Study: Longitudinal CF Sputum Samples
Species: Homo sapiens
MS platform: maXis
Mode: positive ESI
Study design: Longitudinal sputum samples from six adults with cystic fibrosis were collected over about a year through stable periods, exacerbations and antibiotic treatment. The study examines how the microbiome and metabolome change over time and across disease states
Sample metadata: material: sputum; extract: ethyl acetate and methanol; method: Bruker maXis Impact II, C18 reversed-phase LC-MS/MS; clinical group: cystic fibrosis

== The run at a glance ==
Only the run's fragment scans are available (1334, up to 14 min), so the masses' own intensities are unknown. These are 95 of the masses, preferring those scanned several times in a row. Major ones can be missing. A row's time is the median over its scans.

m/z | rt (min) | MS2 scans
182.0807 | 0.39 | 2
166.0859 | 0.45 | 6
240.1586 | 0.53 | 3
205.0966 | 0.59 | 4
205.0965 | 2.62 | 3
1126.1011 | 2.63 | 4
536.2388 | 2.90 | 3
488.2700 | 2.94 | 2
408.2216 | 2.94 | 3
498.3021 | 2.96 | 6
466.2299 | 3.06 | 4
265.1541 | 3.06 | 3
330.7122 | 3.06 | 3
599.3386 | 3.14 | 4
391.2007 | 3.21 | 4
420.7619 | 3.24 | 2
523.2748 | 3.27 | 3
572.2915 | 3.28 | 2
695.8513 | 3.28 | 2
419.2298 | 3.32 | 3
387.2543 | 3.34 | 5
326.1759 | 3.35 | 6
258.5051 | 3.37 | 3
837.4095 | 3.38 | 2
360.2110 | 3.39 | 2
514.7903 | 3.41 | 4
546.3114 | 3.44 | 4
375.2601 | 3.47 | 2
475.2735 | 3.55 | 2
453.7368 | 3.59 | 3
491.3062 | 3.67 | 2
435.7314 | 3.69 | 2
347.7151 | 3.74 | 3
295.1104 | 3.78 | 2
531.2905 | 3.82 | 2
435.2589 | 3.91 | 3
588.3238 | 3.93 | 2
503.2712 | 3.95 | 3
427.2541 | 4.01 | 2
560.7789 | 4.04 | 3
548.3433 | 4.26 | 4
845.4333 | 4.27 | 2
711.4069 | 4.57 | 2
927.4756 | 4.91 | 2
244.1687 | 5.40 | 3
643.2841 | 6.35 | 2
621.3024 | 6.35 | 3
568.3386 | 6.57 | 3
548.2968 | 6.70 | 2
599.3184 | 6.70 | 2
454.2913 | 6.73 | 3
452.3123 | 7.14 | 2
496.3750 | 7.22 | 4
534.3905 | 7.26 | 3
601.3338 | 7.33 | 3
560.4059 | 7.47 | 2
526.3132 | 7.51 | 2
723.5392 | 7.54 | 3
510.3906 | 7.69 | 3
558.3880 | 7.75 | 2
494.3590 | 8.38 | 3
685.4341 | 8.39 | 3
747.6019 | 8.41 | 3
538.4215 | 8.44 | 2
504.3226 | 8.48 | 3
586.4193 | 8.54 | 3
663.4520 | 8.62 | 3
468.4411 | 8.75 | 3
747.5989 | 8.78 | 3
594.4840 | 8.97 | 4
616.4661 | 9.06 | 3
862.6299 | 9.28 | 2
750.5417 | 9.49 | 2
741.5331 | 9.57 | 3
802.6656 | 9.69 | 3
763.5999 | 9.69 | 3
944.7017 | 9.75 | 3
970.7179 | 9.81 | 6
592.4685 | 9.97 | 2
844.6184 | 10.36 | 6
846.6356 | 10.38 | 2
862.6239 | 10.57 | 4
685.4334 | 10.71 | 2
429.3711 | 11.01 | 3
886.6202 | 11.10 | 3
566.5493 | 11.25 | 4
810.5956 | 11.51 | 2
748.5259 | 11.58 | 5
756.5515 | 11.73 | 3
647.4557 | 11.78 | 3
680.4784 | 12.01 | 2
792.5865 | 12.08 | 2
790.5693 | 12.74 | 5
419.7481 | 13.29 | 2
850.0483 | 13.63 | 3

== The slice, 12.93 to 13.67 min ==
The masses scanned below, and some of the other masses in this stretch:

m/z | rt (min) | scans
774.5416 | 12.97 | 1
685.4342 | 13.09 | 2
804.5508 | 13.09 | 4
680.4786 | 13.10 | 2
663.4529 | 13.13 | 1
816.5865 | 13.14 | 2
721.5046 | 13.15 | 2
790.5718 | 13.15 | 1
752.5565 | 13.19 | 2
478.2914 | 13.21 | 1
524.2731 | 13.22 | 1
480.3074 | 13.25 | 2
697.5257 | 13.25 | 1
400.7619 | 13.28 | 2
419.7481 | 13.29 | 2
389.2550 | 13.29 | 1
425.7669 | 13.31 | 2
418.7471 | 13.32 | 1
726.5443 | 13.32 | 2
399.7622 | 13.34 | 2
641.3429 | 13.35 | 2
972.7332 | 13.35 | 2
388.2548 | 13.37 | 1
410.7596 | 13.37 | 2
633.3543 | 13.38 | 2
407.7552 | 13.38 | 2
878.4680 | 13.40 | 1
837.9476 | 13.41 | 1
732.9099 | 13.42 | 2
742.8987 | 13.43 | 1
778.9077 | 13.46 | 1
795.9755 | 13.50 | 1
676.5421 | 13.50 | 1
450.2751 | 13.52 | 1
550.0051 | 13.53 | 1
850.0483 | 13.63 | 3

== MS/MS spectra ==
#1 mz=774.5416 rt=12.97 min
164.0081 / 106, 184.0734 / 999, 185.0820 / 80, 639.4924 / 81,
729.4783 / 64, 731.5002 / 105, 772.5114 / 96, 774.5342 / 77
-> Ion formula C45H77NO7P+; adduct and structure open. Class: Glycerophospholipids.
Fragment ions: 774.5342 C45H77NO7P+ precursor | 731.5002 C43H72O7P+ loss of C2H5N | 184.0734 C5H15NO4P+

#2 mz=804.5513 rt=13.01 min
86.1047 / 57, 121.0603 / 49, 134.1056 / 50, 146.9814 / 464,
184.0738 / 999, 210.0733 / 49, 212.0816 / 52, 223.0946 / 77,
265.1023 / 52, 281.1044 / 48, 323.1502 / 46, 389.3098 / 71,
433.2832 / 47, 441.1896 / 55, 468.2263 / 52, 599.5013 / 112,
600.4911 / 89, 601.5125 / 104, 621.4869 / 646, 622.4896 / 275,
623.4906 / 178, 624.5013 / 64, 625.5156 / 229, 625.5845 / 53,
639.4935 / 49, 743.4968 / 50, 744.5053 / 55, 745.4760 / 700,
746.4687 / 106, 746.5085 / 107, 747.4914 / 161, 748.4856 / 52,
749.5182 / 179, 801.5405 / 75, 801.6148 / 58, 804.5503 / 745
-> Ion formula C44H80NNaO8P+; adduct and structure open. Class: Glycerophospholipids.
Fragment ions: 804.5503 C44H80NNaO8P+ precursor | 748.4856 C40H72NNaO8P+ loss of C4H8 | 747.4914 C41H73NaO8P+ loss of C3H7N | 746.4687 C40H70NNaO8P+ loss of C4H10 | 745.4760 C41H71NaO8P+ loss of C3H9N | 743.4968 C42H73NaO7P+ loss of C2H7NO | 621.4869 C41H65O4+ | 433.2832 C24H43NaO3P+ | 223.0946 C10H16NaO4+ | 210.0733 C8H13NNaO4+ | 146.9814 C2H5NaO4P+

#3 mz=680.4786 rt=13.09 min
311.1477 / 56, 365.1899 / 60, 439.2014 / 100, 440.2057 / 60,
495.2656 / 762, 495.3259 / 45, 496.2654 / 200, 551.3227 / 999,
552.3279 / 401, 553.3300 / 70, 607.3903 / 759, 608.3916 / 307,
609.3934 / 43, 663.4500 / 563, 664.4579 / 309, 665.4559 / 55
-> Ion formula probably C42H67NO4P+.
Fragment ions: 664.4579 C42H65O4P+• | 663.4500 C42H64O4P+ loss of NH3 | 607.3903 C38H56O4P+ loss of C4H11N | 495.2656 C30H40O4P+ loss of C12H27N | 439.2014 C26H32O4P+ | 365.1899 C27H25O+

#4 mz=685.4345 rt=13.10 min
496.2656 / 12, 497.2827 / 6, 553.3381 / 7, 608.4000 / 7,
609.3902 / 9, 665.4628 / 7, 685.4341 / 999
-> Ion formula probably C42H63NaO4P+. Another ion of the same compound would help confirm this.

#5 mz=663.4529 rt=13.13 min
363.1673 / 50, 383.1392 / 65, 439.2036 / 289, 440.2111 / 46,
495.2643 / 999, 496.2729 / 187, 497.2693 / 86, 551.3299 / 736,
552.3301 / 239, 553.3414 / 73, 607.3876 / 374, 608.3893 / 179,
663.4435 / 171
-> Level 2: Tris(2,4-di-tert-butylphenyl)phosphate | C42H63O4P | [M+H]+ | CC(C)(C)c1ccc(OP(=O)(Oc2ccc(C(C)(C)C)cc2C(C)(C)C)Oc2ccc(C(C)(C)C)cc2C(C)(C)C)c(C(C)(C)C)c1. Compound class: Organic acids and derivatives > Organic phosphoric acids and derivatives.
Fragment ions: 607.3876 C38H56O4P+ loss of C4H8 | 496.2729 C30H41O4P+• | 495.2643 C30H40O4P+ loss of C12H24 | 439.2036 C26H32O4P+ | 383.1392 C22H24O4P+

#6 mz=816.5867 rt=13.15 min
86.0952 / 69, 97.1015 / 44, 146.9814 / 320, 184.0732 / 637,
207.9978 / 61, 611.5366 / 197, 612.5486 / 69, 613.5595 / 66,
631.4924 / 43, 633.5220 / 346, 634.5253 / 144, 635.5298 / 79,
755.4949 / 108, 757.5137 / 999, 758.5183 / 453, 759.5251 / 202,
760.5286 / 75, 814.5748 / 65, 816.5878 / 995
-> Ion formula probably C46H84NNaO7P+. Class: Glycerophospholipids.
Fragment ions: 816.5878 C46H84NNaO7P+ precursor | 757.5137 C43H75NaO7P+ loss of C3H9N | 207.9978 C3H8NNaO6P+ | 146.9814 C2H5NaO4P+ | 97.1015 C7H13+

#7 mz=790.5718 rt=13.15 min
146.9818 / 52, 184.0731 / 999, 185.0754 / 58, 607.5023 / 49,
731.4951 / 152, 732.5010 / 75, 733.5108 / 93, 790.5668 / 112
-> Ion formula probably C44H82NNaO7P+. Class: Glycerophospholipids.
Fragment ions: 790.5668 C44H82NNaO7P+ precursor | 733.5108 C41H75NaO7P+ loss of C3H7N | 731.4951 C41H73NaO7P+ loss of C3H9N | 146.9818 C2H5NaO4P+

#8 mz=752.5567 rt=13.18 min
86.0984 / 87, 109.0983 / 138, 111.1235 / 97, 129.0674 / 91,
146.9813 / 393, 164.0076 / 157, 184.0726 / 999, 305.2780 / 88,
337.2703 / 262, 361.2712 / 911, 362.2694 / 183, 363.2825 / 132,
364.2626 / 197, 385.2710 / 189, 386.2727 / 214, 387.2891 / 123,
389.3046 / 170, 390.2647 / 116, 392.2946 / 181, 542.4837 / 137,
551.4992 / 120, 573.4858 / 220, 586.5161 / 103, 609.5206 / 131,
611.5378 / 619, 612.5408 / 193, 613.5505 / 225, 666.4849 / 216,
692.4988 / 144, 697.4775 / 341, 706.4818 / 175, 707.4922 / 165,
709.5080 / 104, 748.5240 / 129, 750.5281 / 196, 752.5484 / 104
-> Ion formula C43H79NO7P+; adduct and structure open.

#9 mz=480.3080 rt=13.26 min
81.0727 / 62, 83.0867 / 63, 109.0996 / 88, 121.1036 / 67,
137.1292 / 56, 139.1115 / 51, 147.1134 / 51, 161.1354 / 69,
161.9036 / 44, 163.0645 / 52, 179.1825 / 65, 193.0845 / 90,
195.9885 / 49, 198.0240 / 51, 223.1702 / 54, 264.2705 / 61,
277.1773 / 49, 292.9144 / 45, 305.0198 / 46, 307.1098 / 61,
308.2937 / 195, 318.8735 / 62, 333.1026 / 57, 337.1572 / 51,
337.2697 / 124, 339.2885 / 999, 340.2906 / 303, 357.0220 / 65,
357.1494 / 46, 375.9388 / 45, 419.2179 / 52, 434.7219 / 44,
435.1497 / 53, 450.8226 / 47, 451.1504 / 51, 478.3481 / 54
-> Lipid: LPE 18:1 (C23H46NO7P, [M+H]+).
Fragment ions: 339.2885 C21H39O3+ loss of C2H8NO4P | 308.2937 C20H38NO+ loss of C3H9O6P | 139.1115 C9H15O+

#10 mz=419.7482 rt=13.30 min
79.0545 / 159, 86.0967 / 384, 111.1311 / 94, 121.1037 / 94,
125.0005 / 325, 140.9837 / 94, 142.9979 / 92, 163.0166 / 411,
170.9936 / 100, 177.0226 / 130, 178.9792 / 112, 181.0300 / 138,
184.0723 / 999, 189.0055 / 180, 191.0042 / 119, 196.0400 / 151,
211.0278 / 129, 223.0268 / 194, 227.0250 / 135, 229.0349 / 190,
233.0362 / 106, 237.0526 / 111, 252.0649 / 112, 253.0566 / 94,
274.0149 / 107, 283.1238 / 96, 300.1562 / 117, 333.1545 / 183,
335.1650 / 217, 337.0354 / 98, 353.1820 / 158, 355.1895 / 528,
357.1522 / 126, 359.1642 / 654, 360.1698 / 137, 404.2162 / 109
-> By mass alone: 86.0967 C5H12N+, 79.0545 C6H7+.

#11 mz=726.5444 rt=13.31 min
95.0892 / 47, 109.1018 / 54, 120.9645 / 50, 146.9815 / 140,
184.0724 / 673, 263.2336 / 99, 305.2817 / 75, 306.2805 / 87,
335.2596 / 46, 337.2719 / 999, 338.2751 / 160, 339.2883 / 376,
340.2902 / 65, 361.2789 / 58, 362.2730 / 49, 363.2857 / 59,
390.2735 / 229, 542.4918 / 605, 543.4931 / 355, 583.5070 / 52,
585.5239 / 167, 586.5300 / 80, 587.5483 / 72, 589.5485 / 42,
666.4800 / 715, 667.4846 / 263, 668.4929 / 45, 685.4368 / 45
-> Ion formula C41H77NO7P+; adduct and structure open. Class: Glycerophospholipids.
Fragment ions: 585.5239 C39H69O3+ loss of C2H8NO4P | 583.5070 C39H67O3+ | 543.4931 C40H63+ | 542.4918 C36H64NO2+ loss of C5H13O5P | 339.2883 C21H39O3+ | 337.2719 C21H37O3+ | 184.0724 C5H15NO4P+ | 109.1018 C8H13+

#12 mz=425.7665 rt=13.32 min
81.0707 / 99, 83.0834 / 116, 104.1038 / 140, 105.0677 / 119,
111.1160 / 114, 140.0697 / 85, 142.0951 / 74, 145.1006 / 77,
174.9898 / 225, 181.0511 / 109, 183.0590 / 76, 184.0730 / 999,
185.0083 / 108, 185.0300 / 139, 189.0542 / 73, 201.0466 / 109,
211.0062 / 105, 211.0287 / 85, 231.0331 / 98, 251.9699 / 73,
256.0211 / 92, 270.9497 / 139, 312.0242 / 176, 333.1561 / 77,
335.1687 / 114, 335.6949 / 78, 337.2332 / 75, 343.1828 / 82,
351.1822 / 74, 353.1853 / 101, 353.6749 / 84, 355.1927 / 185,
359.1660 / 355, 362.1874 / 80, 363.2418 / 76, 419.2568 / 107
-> By mass alone: 145.1006 C11H13+, 111.1160 C8H15+.

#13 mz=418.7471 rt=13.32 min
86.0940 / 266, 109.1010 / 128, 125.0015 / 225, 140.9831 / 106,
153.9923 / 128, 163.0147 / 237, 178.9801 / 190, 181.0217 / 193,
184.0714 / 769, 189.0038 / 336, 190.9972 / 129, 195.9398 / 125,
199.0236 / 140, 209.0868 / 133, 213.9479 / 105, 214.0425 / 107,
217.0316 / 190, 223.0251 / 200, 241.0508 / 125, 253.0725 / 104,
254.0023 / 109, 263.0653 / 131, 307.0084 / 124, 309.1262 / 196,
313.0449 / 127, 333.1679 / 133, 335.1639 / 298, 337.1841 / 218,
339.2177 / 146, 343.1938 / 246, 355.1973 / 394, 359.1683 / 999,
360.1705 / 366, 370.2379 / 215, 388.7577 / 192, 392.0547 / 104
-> By mass alone: 109.1010 C8H13+.

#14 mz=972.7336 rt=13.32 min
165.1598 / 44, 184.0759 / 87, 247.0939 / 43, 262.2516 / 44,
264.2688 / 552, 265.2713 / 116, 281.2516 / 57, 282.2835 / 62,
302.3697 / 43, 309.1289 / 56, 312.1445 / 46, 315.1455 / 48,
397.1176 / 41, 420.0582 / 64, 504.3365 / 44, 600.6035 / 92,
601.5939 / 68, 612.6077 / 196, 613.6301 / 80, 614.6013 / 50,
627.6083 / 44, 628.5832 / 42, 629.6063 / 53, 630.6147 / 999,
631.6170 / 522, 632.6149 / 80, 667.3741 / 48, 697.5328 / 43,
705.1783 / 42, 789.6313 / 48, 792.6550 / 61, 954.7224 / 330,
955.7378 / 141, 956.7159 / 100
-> Likely formula C54H101NO13 ([M+H]+, ion C54H102NO13+). Class: Sphingolipids.
Fragment ions: 954.7224 C54H100NO12+ loss of H2O | 792.6550 C44H90NO10+ loss of C10H12O3 | 630.6147 C42H80NO2+ | 629.6063 C39H81O5+ | 627.6083 C43H79O2+ | 612.6077 C42H78NO+ | 312.1445 C15H22NO6+ | 264.2688 C18H34N+ | 262.2516 C18H32N+ | 184.0759 C12H10NO+

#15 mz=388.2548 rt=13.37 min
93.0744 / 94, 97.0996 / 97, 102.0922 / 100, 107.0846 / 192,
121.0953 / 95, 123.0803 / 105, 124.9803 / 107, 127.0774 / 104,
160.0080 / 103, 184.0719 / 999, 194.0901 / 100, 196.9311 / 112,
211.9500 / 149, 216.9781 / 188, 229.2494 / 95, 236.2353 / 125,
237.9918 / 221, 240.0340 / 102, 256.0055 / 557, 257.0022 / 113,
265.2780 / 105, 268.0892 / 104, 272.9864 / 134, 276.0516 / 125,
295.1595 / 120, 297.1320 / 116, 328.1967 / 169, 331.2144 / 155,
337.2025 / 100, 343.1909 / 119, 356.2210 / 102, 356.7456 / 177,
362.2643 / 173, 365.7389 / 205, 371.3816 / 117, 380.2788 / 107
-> By mass alone: 123.0803 C8H11O+, 107.0846 C8H11+.

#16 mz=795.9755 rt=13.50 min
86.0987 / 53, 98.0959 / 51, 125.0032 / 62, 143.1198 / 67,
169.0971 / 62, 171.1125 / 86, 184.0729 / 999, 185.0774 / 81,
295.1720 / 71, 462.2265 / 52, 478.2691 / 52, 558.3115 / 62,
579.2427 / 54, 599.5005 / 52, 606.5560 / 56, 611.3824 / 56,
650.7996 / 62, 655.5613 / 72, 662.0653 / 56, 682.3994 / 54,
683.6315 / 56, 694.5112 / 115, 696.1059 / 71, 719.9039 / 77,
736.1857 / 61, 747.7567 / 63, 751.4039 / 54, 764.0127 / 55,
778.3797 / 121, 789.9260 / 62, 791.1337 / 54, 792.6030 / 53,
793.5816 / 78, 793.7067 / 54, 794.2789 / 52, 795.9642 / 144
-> By mass alone: 171.1125 C8H15N2O2+, 169.0971 C8H13N2O2+, 98.0959 C6H12N+.

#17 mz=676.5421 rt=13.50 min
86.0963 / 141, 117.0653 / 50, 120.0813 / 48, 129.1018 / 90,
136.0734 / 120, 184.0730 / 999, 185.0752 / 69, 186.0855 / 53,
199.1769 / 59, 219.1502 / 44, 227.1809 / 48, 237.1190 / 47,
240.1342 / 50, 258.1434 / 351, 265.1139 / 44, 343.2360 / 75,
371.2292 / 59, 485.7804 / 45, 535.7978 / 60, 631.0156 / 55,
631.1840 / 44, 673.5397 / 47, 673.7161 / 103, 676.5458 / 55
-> By mass alone: 129.1018 C6H13N2O+, 117.0653 C4H9N2O2+, 86.0963 C5H12N+.

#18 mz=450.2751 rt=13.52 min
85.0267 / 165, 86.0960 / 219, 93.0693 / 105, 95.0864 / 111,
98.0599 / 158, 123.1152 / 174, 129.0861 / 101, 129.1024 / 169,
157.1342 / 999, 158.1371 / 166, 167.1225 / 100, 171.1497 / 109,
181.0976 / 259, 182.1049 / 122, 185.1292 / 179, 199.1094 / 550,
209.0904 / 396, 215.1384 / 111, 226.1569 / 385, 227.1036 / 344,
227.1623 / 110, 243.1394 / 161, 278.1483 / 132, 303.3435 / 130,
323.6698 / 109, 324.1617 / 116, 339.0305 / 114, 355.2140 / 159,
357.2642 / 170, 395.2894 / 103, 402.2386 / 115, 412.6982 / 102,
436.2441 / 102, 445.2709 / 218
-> By mass alone: 129.1024 C6H13N2O+, 98.0599 C5H8NO+, 93.0693 C7H9+, 86.0960 C5H12N+.

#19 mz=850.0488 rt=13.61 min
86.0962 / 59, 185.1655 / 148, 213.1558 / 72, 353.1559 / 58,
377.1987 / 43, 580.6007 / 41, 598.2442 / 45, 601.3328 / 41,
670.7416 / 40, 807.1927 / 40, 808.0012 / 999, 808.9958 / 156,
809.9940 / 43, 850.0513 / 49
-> Precursor loses C3H6 to 808.0012. By mass alone: 86.0962 C5H12N+.

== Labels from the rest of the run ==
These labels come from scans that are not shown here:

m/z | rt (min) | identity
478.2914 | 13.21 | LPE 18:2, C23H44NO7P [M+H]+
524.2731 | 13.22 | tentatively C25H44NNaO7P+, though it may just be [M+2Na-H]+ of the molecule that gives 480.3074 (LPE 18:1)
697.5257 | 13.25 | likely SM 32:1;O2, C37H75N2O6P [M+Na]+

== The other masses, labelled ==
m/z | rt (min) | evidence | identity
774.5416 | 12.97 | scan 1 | C45H77NO7P+
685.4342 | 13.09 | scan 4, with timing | probably [M+Na]+ of the molecule that gives 663.4529 (putatively Tris(2,4-di-tert-butylphenyl)phosphate), usually a lab contaminant
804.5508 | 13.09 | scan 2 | C44H80NNaO8P+
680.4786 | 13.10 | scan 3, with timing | probably [M+NH4]+ of the molecule that gives 663.4529 (putatively Tris(2,4-di-tert-butylphenyl)phosphate), usually a lab contaminant
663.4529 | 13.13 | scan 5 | putatively Tris(2,4-di-tert-butylphenyl)phosphate, C42H63O4P [M+H]+, usually a lab contaminant
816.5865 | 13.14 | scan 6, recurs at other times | tentatively C46H84NNaO7P+ (perhaps background, or a peak's tail)
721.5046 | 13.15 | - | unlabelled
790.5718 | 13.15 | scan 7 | tentatively C44H82NNaO7P+
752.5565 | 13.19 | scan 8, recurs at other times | probably C43H79NO7P+ (perhaps background, or a peak's tail)
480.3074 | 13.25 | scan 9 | LPE 18:1, C23H46NO7P [M+H]+
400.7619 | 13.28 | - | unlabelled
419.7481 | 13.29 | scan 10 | unlabelled
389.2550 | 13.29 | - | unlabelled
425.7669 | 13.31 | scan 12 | unlabelled
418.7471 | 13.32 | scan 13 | unlabelled
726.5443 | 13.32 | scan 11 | C41H77NO7P+
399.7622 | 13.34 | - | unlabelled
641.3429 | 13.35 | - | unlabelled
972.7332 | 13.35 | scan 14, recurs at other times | probably C54H101NO13 [M+H]+ (perhaps background, or a peak's tail)
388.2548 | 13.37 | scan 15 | unlabelled
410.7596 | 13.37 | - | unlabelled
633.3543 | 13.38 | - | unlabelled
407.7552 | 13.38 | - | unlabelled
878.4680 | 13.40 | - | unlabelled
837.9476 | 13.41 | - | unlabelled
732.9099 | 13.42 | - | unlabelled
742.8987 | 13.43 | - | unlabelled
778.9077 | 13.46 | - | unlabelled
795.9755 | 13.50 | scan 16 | unlabelled
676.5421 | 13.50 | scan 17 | unlabelled
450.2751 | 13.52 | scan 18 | unlabelled
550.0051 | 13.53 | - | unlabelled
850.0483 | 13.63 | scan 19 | unlabelled

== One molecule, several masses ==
- At 13.13 min, 3 masses probably come from one molecule, putatively Tris(2,4-di-tert-butylphenyl)phosphate (C42H63O4P), usually a lab contaminant: 663.4529 [M+H]+, 685.4342 [M+Na]+ and 680.4786 [M+NH4]+.